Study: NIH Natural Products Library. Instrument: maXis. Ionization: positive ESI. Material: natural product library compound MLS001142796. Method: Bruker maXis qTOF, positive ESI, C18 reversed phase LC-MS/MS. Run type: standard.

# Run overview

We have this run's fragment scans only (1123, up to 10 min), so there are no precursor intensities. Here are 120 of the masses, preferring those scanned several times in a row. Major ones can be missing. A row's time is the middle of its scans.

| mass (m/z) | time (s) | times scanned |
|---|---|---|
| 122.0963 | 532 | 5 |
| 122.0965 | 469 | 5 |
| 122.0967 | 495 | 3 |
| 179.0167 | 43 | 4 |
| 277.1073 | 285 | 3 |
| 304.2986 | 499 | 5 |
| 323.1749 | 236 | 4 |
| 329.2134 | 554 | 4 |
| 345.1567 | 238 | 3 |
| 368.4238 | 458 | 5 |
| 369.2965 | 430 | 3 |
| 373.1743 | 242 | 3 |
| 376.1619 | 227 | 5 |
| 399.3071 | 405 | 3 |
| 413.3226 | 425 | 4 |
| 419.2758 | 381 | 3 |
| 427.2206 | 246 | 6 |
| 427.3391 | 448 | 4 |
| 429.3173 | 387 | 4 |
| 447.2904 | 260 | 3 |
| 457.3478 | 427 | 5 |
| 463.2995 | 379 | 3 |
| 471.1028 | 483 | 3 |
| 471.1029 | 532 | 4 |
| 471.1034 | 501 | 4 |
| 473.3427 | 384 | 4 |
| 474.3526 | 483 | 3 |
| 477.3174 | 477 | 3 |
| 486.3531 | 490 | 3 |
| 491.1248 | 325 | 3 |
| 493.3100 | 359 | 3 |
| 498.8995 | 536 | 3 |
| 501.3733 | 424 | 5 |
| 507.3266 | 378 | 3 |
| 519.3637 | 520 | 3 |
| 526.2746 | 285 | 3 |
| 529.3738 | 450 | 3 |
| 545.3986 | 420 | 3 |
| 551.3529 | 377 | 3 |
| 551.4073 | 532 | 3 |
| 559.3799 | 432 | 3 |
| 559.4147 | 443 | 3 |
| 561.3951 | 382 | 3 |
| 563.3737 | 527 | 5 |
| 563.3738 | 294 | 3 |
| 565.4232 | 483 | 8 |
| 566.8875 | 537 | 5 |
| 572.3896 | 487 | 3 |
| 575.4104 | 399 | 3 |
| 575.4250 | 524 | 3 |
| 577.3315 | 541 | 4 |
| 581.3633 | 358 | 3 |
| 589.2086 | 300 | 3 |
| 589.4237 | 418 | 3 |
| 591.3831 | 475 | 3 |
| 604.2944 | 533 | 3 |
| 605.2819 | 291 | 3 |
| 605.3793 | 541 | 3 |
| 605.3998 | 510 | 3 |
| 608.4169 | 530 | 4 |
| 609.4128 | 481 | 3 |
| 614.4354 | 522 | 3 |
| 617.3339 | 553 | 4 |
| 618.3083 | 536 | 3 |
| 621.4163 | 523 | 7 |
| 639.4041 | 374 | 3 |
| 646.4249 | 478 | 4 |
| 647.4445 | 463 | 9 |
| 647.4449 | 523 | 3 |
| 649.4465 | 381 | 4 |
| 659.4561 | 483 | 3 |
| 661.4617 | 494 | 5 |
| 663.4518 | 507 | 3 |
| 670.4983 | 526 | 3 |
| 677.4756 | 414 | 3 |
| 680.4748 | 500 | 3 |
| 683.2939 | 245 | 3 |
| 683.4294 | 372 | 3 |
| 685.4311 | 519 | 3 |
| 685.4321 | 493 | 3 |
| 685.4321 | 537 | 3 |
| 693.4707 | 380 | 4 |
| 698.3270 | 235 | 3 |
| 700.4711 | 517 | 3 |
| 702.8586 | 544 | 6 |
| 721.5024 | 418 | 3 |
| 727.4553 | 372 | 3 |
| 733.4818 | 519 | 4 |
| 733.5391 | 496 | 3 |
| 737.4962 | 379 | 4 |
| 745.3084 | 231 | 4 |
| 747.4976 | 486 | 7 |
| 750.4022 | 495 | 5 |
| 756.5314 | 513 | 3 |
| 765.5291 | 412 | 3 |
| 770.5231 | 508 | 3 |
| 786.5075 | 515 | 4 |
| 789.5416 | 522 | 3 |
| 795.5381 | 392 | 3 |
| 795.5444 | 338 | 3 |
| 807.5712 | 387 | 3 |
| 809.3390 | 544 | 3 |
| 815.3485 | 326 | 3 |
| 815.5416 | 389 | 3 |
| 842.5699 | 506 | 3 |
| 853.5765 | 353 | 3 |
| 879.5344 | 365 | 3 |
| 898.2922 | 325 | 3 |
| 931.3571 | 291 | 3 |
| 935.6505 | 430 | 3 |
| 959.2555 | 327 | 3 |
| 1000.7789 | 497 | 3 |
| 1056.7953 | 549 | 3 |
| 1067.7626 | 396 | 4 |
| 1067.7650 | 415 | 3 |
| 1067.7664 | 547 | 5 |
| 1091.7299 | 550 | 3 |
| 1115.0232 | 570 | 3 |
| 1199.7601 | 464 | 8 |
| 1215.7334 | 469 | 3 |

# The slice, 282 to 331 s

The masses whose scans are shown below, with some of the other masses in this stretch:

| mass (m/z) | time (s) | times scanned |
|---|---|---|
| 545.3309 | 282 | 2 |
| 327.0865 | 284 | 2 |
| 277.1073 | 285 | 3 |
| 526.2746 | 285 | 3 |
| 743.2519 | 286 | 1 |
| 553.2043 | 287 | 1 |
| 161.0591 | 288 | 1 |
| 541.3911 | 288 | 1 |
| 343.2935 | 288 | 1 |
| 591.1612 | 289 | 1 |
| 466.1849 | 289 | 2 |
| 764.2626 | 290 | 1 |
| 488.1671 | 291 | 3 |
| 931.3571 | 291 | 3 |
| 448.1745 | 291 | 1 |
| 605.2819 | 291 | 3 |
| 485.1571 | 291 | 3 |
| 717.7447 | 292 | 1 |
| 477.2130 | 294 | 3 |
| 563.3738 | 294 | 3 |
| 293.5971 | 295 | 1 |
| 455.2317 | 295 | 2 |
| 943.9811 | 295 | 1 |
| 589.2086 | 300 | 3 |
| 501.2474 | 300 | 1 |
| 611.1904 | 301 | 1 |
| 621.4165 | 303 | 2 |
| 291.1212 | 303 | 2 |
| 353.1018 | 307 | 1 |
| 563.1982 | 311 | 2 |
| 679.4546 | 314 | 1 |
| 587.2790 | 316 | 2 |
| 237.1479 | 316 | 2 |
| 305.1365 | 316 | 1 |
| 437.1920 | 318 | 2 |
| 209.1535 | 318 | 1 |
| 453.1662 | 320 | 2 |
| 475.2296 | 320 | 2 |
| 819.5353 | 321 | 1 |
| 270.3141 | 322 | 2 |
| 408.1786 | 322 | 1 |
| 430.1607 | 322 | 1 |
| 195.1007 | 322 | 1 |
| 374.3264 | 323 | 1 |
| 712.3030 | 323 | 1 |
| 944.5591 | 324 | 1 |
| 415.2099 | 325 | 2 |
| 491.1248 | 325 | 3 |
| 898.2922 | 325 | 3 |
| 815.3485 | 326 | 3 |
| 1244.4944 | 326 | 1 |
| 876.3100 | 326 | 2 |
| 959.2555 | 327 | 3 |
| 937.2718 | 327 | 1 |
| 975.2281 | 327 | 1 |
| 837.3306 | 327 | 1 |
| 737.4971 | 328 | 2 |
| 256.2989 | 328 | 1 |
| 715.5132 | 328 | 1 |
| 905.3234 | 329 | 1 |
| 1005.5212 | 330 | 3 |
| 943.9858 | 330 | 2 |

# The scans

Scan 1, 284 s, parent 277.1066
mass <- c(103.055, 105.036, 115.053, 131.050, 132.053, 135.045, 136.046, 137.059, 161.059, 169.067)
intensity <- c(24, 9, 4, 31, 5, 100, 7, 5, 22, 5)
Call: Putatively 7,8-dihydromethysticin (C15H16O5, [M+H]+): COC1=CC(=O)OC(CCc2ccc3c(c2)OCO3)C1.
Peaks:
  169.067 C12H9O+ (C3H8O4 lost)
  161.059 C10H9O2+ (C5H8O3 lost)
  137.059 C8H9O2+ (*Cc1ccc2c(c1)OCO2)
  135.045 C8H7O2+ methylenedioxybenzyl or methoxybenzoyl
  131.050 C9H7O+ (C6H10O4 lost)
  115.053 C9H7+ (C6H10O5 lost)
  105.036 C7H5O+ (C8H12O4 lost)
  103.055 C8H7+ (C7H10O5 lost)

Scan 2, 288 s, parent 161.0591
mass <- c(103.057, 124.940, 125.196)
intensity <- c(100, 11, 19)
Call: Ion formula probably C10H9O2+. Possibly formed in the source. Some main peaks are unassigned, so the spectrum may be mixed.

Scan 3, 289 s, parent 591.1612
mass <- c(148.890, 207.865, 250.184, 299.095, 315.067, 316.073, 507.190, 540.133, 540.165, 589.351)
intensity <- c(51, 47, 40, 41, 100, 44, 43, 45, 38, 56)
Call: Elutes with scan 1, and the two masses fit one molecule, C15H16O5, as [M+H]+ there and [2M+K]+ here. The ion is then C30H32KO10+.

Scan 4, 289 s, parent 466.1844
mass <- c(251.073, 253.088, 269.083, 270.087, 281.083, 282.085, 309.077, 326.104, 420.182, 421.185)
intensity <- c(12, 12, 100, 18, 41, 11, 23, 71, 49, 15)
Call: C26H28NO7+; most likely C26H27NO7 as [M+H]+. No structure assigned.
Peaks:
  420.182 C25H26NO5+ (CH2O2 lost)
  326.104 C18H16NO5+ (C8H12O2 lost)
  309.077 C18H13O5+ (C8H15NO2 lost)
  281.083 C17H13O4+ (C9H15NO3 lost)
  269.083 C16H13O4+ (C10H15NO3 lost)
  253.088 C16H13O3+
  251.073 C16H11O3+

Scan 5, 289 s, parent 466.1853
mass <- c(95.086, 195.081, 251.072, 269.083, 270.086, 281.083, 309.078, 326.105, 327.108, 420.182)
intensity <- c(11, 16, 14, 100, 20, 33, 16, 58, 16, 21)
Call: C26H28NO7+; most likely C26H27NO7 as [M+H]+. No structure assigned.
Peaks:
  420.182 C25H26NO5+ (CH2O2 lost)
  326.105 C18H16NO5+ (C8H12O2 lost)
  309.078 C18H13O5+ (C8H15NO2 lost)
  281.083 C17H13O4+ (C9H15NO3 lost)
  269.083 C16H13O4+ (C10H15NO3 lost)
  251.072 C16H11O3+
  195.081 C14H11O+
  95.086 C7H11+

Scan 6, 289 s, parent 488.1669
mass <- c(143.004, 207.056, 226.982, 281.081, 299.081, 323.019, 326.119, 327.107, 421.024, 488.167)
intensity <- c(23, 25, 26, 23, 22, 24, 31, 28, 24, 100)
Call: Appears at about the same time as scan 4, and the two masses fit one molecule, C26H27NO7, as [M+H]+ there and [M+Na]+ here. So this ion is probably C26H27NNaO7+.

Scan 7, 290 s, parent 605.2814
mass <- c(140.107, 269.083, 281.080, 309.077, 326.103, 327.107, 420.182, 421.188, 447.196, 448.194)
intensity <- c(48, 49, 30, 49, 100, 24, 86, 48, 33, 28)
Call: Ranked ion formulas (unconfirmed): C34H41N2O8+, score 0.13.

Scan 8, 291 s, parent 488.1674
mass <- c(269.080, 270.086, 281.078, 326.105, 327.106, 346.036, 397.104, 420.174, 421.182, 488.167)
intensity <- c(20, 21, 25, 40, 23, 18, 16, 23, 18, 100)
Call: Comes out with scan 4, and the two masses fit one molecule, C26H27NO7, as [M+H]+ there and [M+Na]+ here. That would make the ion C26H27NNaO7+.
Peaks:
  488.167 precursor
  397.104 C23H18NaO5+ (C3H9NO2 lost)
  346.036 C17H9NNaO6+ (C9H18O lost)
  327.106 C22H15O3+
  281.078 C15H14NaO4+

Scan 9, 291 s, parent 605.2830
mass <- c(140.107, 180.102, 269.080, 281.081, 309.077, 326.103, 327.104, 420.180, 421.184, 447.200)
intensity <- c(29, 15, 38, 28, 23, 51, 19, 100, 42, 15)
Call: Ranked ion formulas (unconfirmed): C34H41N2O8+, score 0.11.

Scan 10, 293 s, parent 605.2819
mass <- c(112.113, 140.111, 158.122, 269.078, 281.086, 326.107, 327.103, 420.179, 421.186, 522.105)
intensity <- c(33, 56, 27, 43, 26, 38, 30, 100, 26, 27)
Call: By mass alone: 112.113 C7H14N+.

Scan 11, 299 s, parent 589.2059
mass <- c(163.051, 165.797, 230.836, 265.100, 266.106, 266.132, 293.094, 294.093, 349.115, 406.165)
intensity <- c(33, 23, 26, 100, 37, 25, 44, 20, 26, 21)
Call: [M+H]+ of C31H32N4O6S; a weak lead is CSCCC(NC(=O)C(Cc1ccccc1)n1c(=O)[nH]c2ccccc2c1=O)C(=O)NC(Cc1ccccc1)C(=O)O or something close to it. Class: Carboxylic acids and derivatives.
Peaks:
  163.051 C8H7N2O2+

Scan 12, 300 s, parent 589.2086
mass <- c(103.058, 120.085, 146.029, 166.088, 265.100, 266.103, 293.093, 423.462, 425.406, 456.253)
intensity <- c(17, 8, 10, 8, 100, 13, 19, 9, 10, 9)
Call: [M+H]+ of C31H32N4O6S; a weak lead is CSCCC(NC(=O)C(Cc1ccccc1)n1c(=O)[nH]c2ccccc2c1=O)C(=O)NC(Cc1ccccc1)C(=O)O or something close to it.
Chance of each structure for C31H32N4O6S [M+H]+:
  CSCCC(NC(=O)C(Cc1ccccc1)n1c(=O)[nH]c2ccccc2c1=O)C(=O)NC(Cc1ccccc1)C(=O)O: 27%
  CSCCC(NC(=O)C(Cc1ccccc1)NC(=O)C(Cc1ccccc1)n1c(=O)[nH]c2ccccc2c1=O)C(=O)O: 7%
  none of these: 66%
Peaks:
  166.088 C9H12NO2+
  146.029 C5H8NO2S+
  120.085 C5H14NS+
  103.058 C5H11S+

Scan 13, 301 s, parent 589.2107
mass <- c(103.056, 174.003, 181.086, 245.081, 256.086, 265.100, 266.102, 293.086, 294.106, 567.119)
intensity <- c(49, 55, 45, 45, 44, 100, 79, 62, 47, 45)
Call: C31H33N4O6S+; most likely C31H32N4O6S as [M+H]+. No structure assigned. Class: Carboxylic acids and derivatives.
Chance of each structure for C31H32N4O6S [M+H]+:
  CSCCC(NC(=O)C(Cc1ccccc1)NC(=O)C(Cc1ccccc1)n1c(=O)[nH]c2ccccc2c1=O)C(=O)O: 38%
  CSCCC(NC(=O)C(Cc1ccccc1)n1c(=O)[nH]c2ccccc2c1=O)C(=O)NC(Cc1ccccc1)C(=O)O: 28%
  none of these: 34%
Peaks:
  181.086 C10H13O3+

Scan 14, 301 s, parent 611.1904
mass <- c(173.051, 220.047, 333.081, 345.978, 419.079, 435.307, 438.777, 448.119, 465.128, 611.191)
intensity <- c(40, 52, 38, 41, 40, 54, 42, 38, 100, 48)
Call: Appears at about the same time as scan 11, and the two masses fit one molecule, C31H32N4O6S, as [M+H]+ there and [M+Na]+ here. So this ion is probably C31H32N4NaO6S+.
Peaks:
  611.191 precursor
  220.047 C11H7N3NaO+

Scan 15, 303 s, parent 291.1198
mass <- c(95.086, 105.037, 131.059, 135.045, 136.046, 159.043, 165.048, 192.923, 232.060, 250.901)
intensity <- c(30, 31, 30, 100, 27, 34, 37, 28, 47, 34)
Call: Ion formula probably C16H19O5+. This scan alone may not settle the call. Some main peaks are unassigned, so the spectrum may be mixed.

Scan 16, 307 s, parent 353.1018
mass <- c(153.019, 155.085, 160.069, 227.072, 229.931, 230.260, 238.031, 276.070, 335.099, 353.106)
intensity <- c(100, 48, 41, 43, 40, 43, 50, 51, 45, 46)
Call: Tentatively Semilicoisoflavone B, CC1(C)C=Cc2cc(-c3coc4cc(O)cc(O)c4c3=O)cc(O)c2O1 (C20H16O6, [M+H]+). Some main peaks are unassigned, so the spectrum may be mixed.

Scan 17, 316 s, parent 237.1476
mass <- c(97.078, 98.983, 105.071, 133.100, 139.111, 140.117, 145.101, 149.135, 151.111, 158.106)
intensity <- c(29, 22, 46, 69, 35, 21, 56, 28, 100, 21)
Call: Ion formula C14H21O3+; adduct and structure open.
Chance of each structure for C14H20O3 [M+H]+:
  (3-hydroxy-1-adamantyl) 2-methylprop-2-enoate, C=C(C)C(=O)OC12CC3CC(CC(O)(C3)C1)C2: 19%
  C=C(C)C(=O)OC1CC2CC1CC2C1(C)CO1: 7%
  C=C(C)C(=O)OC(C)(C)C1CC2CC1C1OC21: 4%
  none of these: 70%
Peaks:
  151.111 C10H15O+ (C4H6O2 lost)
  149.135 C11H17+ (C3H4O3 lost)
  145.101 C11H13+ (C3H8O3 lost)
  139.111 C9H15O+ (C5H6O2 lost)
  133.100 C10H13+ (C4H8O3 lost)
  105.071 C8H9+ (C6H12O3 lost)

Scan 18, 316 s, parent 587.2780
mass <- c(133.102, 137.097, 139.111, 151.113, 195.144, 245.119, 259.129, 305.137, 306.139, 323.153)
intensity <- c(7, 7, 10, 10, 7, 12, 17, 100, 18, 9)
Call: Ion formula C30H44NaO10+; adduct and structure open. This scan alone may not settle the call.
Peaks:
  323.153 C17H23O6+
  259.129 C14H20NaO3+
  245.119 C15H17O3+
  151.113 C10H15O+
  137.097 C9H13O+
  133.102 C10H13+

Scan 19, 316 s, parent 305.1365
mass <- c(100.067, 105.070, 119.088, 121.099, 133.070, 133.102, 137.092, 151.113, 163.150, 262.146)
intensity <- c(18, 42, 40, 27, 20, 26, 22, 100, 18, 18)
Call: Ion formula probably C15H22NaO5+. Another ion of the same compound would help confirm this.
Peaks:
  163.150 C12H19+ (C3H3NaO5 lost)
  151.113 C10H15O+ (C5H7NaO4 lost)
  133.102 C10H13+ (C5H9NaO5 lost)
  105.070 C8H9+

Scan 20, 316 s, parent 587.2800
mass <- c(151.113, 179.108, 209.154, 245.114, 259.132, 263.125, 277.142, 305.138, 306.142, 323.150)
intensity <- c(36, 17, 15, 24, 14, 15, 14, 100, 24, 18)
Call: Ion formula C30H44NaO10+; adduct and structure open. Class: Prenol lipids.
Peaks:
  263.125 C13H20NaO4+
  245.114 C13H18NaO3+
  179.108 C11H15O2+
  151.113 C10H15O+

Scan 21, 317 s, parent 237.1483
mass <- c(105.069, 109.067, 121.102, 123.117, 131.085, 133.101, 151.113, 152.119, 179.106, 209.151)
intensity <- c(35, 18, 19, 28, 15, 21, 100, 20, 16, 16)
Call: Ion formula C14H21O3+; adduct and structure open.
Chance of each structure for C14H20O3 [M+H]+:
  (3-hydroxy-1-adamantyl) 2-methylprop-2-enoate, C=C(C)C(=O)OC12CC3CC(CC(O)(C3)C1)C2: 10%
  none of these: 90%
Peaks:
  179.106 C11H15O2+ (C3H6O lost)
  151.113 C10H15O+ (C4H6O2 lost)
  133.101 C10H13+ (C4H8O3 lost)
  131.085 C10H11+ (C4H10O3 lost)
  123.117 C9H15+ (C5H6O3 lost)
  121.102 C9H13+ (C5H8O3 lost)
  109.067 C7H9O+ (C7H12O2 lost)
  105.069 C8H9+ (C6H12O3 lost)

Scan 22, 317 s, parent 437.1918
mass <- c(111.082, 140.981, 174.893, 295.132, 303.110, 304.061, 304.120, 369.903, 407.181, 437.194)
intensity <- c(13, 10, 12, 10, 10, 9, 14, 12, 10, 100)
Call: Ion formula probably C24H30NaO6+. This scan alone may not settle the call.

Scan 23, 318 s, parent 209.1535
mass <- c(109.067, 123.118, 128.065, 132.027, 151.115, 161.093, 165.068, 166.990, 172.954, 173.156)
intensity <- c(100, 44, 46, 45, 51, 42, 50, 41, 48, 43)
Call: Ion formula probably C13H21O2+. Some main peaks are unassigned, so the spectrum may be mixed.

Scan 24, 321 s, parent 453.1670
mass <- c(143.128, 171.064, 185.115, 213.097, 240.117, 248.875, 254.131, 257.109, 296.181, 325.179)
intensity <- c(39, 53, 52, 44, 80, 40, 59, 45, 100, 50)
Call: Ion formula probably C28H25N2O2S+. This scan alone may not settle the call. Some main peaks are unassigned, so the spectrum may be mixed.

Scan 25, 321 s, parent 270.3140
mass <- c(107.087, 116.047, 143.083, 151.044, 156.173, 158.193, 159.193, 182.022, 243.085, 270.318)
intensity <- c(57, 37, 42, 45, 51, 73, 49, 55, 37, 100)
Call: Ion formula probably C18H40N+. This scan alone may not settle the call. Some main peaks are unassigned, so the spectrum may be mixed.

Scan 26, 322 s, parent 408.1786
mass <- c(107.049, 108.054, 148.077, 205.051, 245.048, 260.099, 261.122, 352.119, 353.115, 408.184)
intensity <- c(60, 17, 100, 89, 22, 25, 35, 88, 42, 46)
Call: Tentatively Cc1cc(=O)oc2c3c(cc(OCC(=O)NCc4ccccc4)c12)OC(C)(C)CC3 (C24H25NO5, [M+H]+). Class: Coumarins and derivatives.
Chance of each structure for C24H25NO5 [M+H]+:
  Cc1cc(=O)oc2c3c(cc(OCC(=O)NCc4ccccc4)c12)OC(C)(C)CC3: 60%
  none of these: 40%
Peaks:
  408.184 precursor
  352.119 C20H18NO5+ (C4H8 lost)
  205.051 C11H9O4+
  148.077 C9H10NO+
  107.049 C7H7O+

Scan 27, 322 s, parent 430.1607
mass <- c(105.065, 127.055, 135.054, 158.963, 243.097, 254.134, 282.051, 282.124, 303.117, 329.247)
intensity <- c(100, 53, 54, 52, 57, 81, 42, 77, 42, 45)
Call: Comes out with scan 26, and together they fit one molecule, C24H25NO5, as [M+H]+ there and [M+Na]+ here. The ion is then C24H25NNaO5+.

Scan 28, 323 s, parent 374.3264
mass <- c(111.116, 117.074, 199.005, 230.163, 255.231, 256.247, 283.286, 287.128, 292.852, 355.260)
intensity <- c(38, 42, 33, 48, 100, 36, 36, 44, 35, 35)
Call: Ion formula probably C21H44NO4+. Some main peaks are unassigned, so the spectrum may be mixed.

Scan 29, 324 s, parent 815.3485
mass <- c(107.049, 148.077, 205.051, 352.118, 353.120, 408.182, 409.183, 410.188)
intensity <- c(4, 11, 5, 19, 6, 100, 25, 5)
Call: Elutes with scan 26, and the two masses fit one molecule, C24H25NO5, as [M+H]+ there and [2M+H]+ here. [2M+H]+ of C24H25NO5; a weak lead is Cc1cc(=O)oc2c3c(cc(OCC(=O)NCc4ccccc4)c12)OC(C)(C)CC3 or something close to it. Another ion of the same compound would help confirm this.
Peaks:
  408.182 C24H26NO5+
  352.118 C20H18NO5+
  205.051 C11H9O4+
  148.077 C9H10NO+

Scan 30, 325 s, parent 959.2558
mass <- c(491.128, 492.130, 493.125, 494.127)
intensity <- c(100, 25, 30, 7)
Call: [2M+Na]+ of C24H22ClFN4O3; a weak lead is CC(C(=O)NCc1c(F)cccc1Cl)N1C(=O)N2CCc3c([nH]c4ccccc34)C2(C)C1=O or something close to it. Another ion of the same compound would help confirm this.

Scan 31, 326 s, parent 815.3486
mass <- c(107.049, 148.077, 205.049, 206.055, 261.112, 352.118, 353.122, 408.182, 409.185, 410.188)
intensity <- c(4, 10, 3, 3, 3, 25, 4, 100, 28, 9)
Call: Comes out with scan 26, and together they fit one molecule, C24H25NO5, as [M+H]+ there and [2M+H]+ here. [2M+H]+ of C24H25NO5; a weak lead is Cc1cc(=O)oc2c3c(cc(OCC(=O)NCc4ccccc4)c12)OC(C)(C)CC3 or something close to it. Another ion of the same compound would help confirm this.
Peaks:
  408.182 C24H26NO5+
  352.118 C20H18NO5+
  148.077 C9H10NO+

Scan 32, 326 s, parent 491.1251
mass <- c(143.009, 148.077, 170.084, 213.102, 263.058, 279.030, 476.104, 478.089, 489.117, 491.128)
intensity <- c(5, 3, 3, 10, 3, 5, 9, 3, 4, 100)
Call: Appears at about the same time as scan 30, and together they fit one molecule, C24H22ClFN4O3, as [2M+Na]+ there and [M+Na]+ here. That would make the ion C24H22ClFN4NaO3+.

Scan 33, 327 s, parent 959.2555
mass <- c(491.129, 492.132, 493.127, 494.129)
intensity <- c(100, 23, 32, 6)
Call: [2M+Na]+ of C24H22ClFN4O3; a weak lead is CC(C(=O)NCc1c(F)cccc1Cl)N1C(=O)N2CCc3c([nH]c4ccccc34)C2(C)C1=O or something close to it. Another ion of the same compound would help confirm this.

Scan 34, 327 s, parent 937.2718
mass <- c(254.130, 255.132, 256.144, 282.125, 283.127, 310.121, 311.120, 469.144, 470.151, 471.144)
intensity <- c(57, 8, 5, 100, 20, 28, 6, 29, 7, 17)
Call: Comes out with scan 30, and the two masses fit one molecule, C24H22ClFN4O3, as [2M+Na]+ there and [2M+H]+ here. [2M+H]+ of C24H22ClFN4O3; a weak lead is CC(C(=O)NCc1c(F)cccc1Cl)N1C(=O)N2CCc3c([nH]c4ccccc34)C2(C)C1=O or something close to it. Another ion of the same compound would help confirm this.

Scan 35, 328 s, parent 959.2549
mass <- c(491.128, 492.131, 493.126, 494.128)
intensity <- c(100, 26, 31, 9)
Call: [2M+Na]+ of C24H22ClFN4O3; probably CC(C(=O)NCc1c(F)cccc1Cl)N1C(=O)N2CCc3c([nH]c4ccccc34)C2(C)C1=O or a near isomer. Another ion of the same compound would help confirm this.

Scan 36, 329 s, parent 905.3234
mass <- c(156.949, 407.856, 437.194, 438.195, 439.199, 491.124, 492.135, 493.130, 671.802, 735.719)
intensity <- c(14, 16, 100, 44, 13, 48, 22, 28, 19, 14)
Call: Ion formula probably C56H49N4O4S2+. Another ion of the same compound would help confirm this.

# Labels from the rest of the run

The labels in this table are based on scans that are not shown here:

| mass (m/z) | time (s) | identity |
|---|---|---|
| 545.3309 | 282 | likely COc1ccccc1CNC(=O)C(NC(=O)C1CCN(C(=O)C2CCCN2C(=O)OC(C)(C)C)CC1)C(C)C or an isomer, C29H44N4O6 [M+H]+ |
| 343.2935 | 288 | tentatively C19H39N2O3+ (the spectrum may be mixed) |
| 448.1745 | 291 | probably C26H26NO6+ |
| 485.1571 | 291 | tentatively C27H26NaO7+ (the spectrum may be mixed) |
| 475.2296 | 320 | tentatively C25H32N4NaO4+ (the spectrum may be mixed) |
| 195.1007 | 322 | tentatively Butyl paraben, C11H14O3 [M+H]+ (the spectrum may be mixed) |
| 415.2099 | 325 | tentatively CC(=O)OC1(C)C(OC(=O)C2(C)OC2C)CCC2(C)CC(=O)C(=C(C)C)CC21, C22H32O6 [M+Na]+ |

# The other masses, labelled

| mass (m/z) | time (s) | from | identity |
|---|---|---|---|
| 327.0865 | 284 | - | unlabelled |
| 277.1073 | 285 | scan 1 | putatively 7,8-dihydromethysticin, C15H16O5 [M+H]+ |
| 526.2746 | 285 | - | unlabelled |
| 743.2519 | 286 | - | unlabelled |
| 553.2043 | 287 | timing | probably [2M+H]+ of the molecule that gives 277.1073 (putatively 7,8-dihydromethysticin) |
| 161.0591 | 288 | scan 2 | tentatively C10H9O2+ (the spectrum may be mixed) |
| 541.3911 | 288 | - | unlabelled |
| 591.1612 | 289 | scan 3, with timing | probably [2M+K]+ of the molecule that gives 277.1073 (putatively 7,8-dihydromethysticin) |
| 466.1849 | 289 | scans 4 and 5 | probably C26H27NO7 [M+H]+ |
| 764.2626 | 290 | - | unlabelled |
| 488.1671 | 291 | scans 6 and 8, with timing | probably [M+Na]+ of the molecule that gives 466.1849 (C26H27NO7) |
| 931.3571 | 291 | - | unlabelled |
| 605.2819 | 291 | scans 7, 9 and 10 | unlabelled |
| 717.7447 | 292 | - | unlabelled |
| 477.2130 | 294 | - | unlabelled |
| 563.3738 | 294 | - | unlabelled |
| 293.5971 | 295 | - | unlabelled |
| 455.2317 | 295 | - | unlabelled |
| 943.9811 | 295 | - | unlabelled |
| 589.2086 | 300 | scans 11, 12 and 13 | tentatively CSCCC(NC(=O)C(Cc1ccccc1)n1c(=O)[nH]c2ccccc2c1=O)C(=O)NC(Cc1ccccc1)C(=O)O or an isomer, C31H32N4O6S [M+H]+ |
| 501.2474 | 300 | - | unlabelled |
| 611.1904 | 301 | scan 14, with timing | probably [M+Na]+ of the molecule that gives 589.2086 (C31H32N4O6S) |
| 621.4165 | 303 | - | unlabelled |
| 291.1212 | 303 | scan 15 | tentatively C16H19O5+ (the spectrum may be mixed) |
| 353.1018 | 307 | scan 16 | tentatively Semilicoisoflavone B, C20H16O6 [M+H]+ (the spectrum may be mixed) |
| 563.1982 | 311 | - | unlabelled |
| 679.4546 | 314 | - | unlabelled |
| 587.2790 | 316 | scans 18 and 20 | probably C30H44NaO10+ |
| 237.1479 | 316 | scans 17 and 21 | C14H21O3+ |
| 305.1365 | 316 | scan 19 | tentatively C15H22NaO5+ |
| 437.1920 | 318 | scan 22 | tentatively C24H30NaO6+ |
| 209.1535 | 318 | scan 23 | tentatively C13H21O2+ (the spectrum may be mixed) |
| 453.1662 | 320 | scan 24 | tentatively C28H25N2O2S+ (the spectrum may be mixed) |
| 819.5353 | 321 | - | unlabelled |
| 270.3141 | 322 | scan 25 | tentatively C18H40N+ (the spectrum may be mixed) |
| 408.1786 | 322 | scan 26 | tentatively Cc1cc(=O)oc2c3c(cc(OCC(=O)NCc4ccccc4)c12)OC(C)(C)CC3, C24H25NO5 [M+H]+ |
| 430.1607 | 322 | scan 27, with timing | probably [M+Na]+ of the molecule that gives 408.1786 (C24H25NO5) |
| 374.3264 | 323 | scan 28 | tentatively C21H44NO4+ (the spectrum may be mixed) |
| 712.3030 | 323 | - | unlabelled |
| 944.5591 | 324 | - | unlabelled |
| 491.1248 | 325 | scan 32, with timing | probably [M+Na]+ of the molecule that gives 959.2555 (C24H22ClFN4O3) |
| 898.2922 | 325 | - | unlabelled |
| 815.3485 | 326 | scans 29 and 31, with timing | probably [2M+H]+ of the molecule that gives 408.1786 (C24H25NO5) |
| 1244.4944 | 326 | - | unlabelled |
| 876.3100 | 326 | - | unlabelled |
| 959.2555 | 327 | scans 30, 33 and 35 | likely CC(C(=O)NCc1c(F)cccc1Cl)N1C(=O)N2CCc3c([nH]c4ccccc34)C2(C)C1=O or an isomer, C24H22ClFN4O3 [2M+Na]+ |
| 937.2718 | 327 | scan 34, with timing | probably [2M+H]+ of the molecule that gives 959.2555 (C24H22ClFN4O3) |
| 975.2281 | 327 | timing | probably [2M+K]+ of the molecule that gives 959.2555 (C24H22ClFN4O3) |
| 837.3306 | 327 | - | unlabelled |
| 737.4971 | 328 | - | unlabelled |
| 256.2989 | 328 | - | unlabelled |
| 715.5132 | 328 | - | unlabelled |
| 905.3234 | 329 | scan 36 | tentatively C56H49N4O4S2+ |
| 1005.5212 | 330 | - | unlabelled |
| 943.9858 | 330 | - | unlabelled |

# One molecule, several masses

- At 285 s, 3 masses probably come from one molecule, putatively 7,8-dihydromethysticin (C15H16O5): 277.1073 [M+H]+, 553.2043 [2M+H]+ and 591.1612 [2M+K]+.
- At 289 s, 2 masses probably come from one molecule, C26H27NO7: 466.1849 [M+H]+ and 488.1671 [M+Na]+.
- At 300 s, 2 masses probably come from one molecule, tentatively CSCCC(NC(=O)C(Cc1ccccc1)n1c(=O)[nH]c2ccccc2c1=O)C(=O)NC(Cc1ccccc1)C(=O)O or an isomer (C31H32N4O6S): 589.2086 [M+H]+ and 611.1904 [M+Na]+.
- At 322 s, 3 masses probably come from one molecule, tentatively Cc1cc(=O)oc2c3c(cc(OCC(=O)NCc4ccccc4)c12)OC(C)(C)CC3 (C24H25NO5): 408.1786 [M+H]+, 430.1607 [M+Na]+ and 815.3485 [2M+H]+.
- At 327 s, 4 masses probably come from one molecule, likely CC(C(=O)NCc1c(F)cccc1Cl)N1C(=O)N2CCc3c([nH]c4ccccc34)C2(C)C1=O or an isomer (C24H22ClFN4O3): 959.2555 [2M+Na]+, 491.1248 [M+Na]+, 937.2718 [2M+H]+ and 975.2281 [2M+K]+.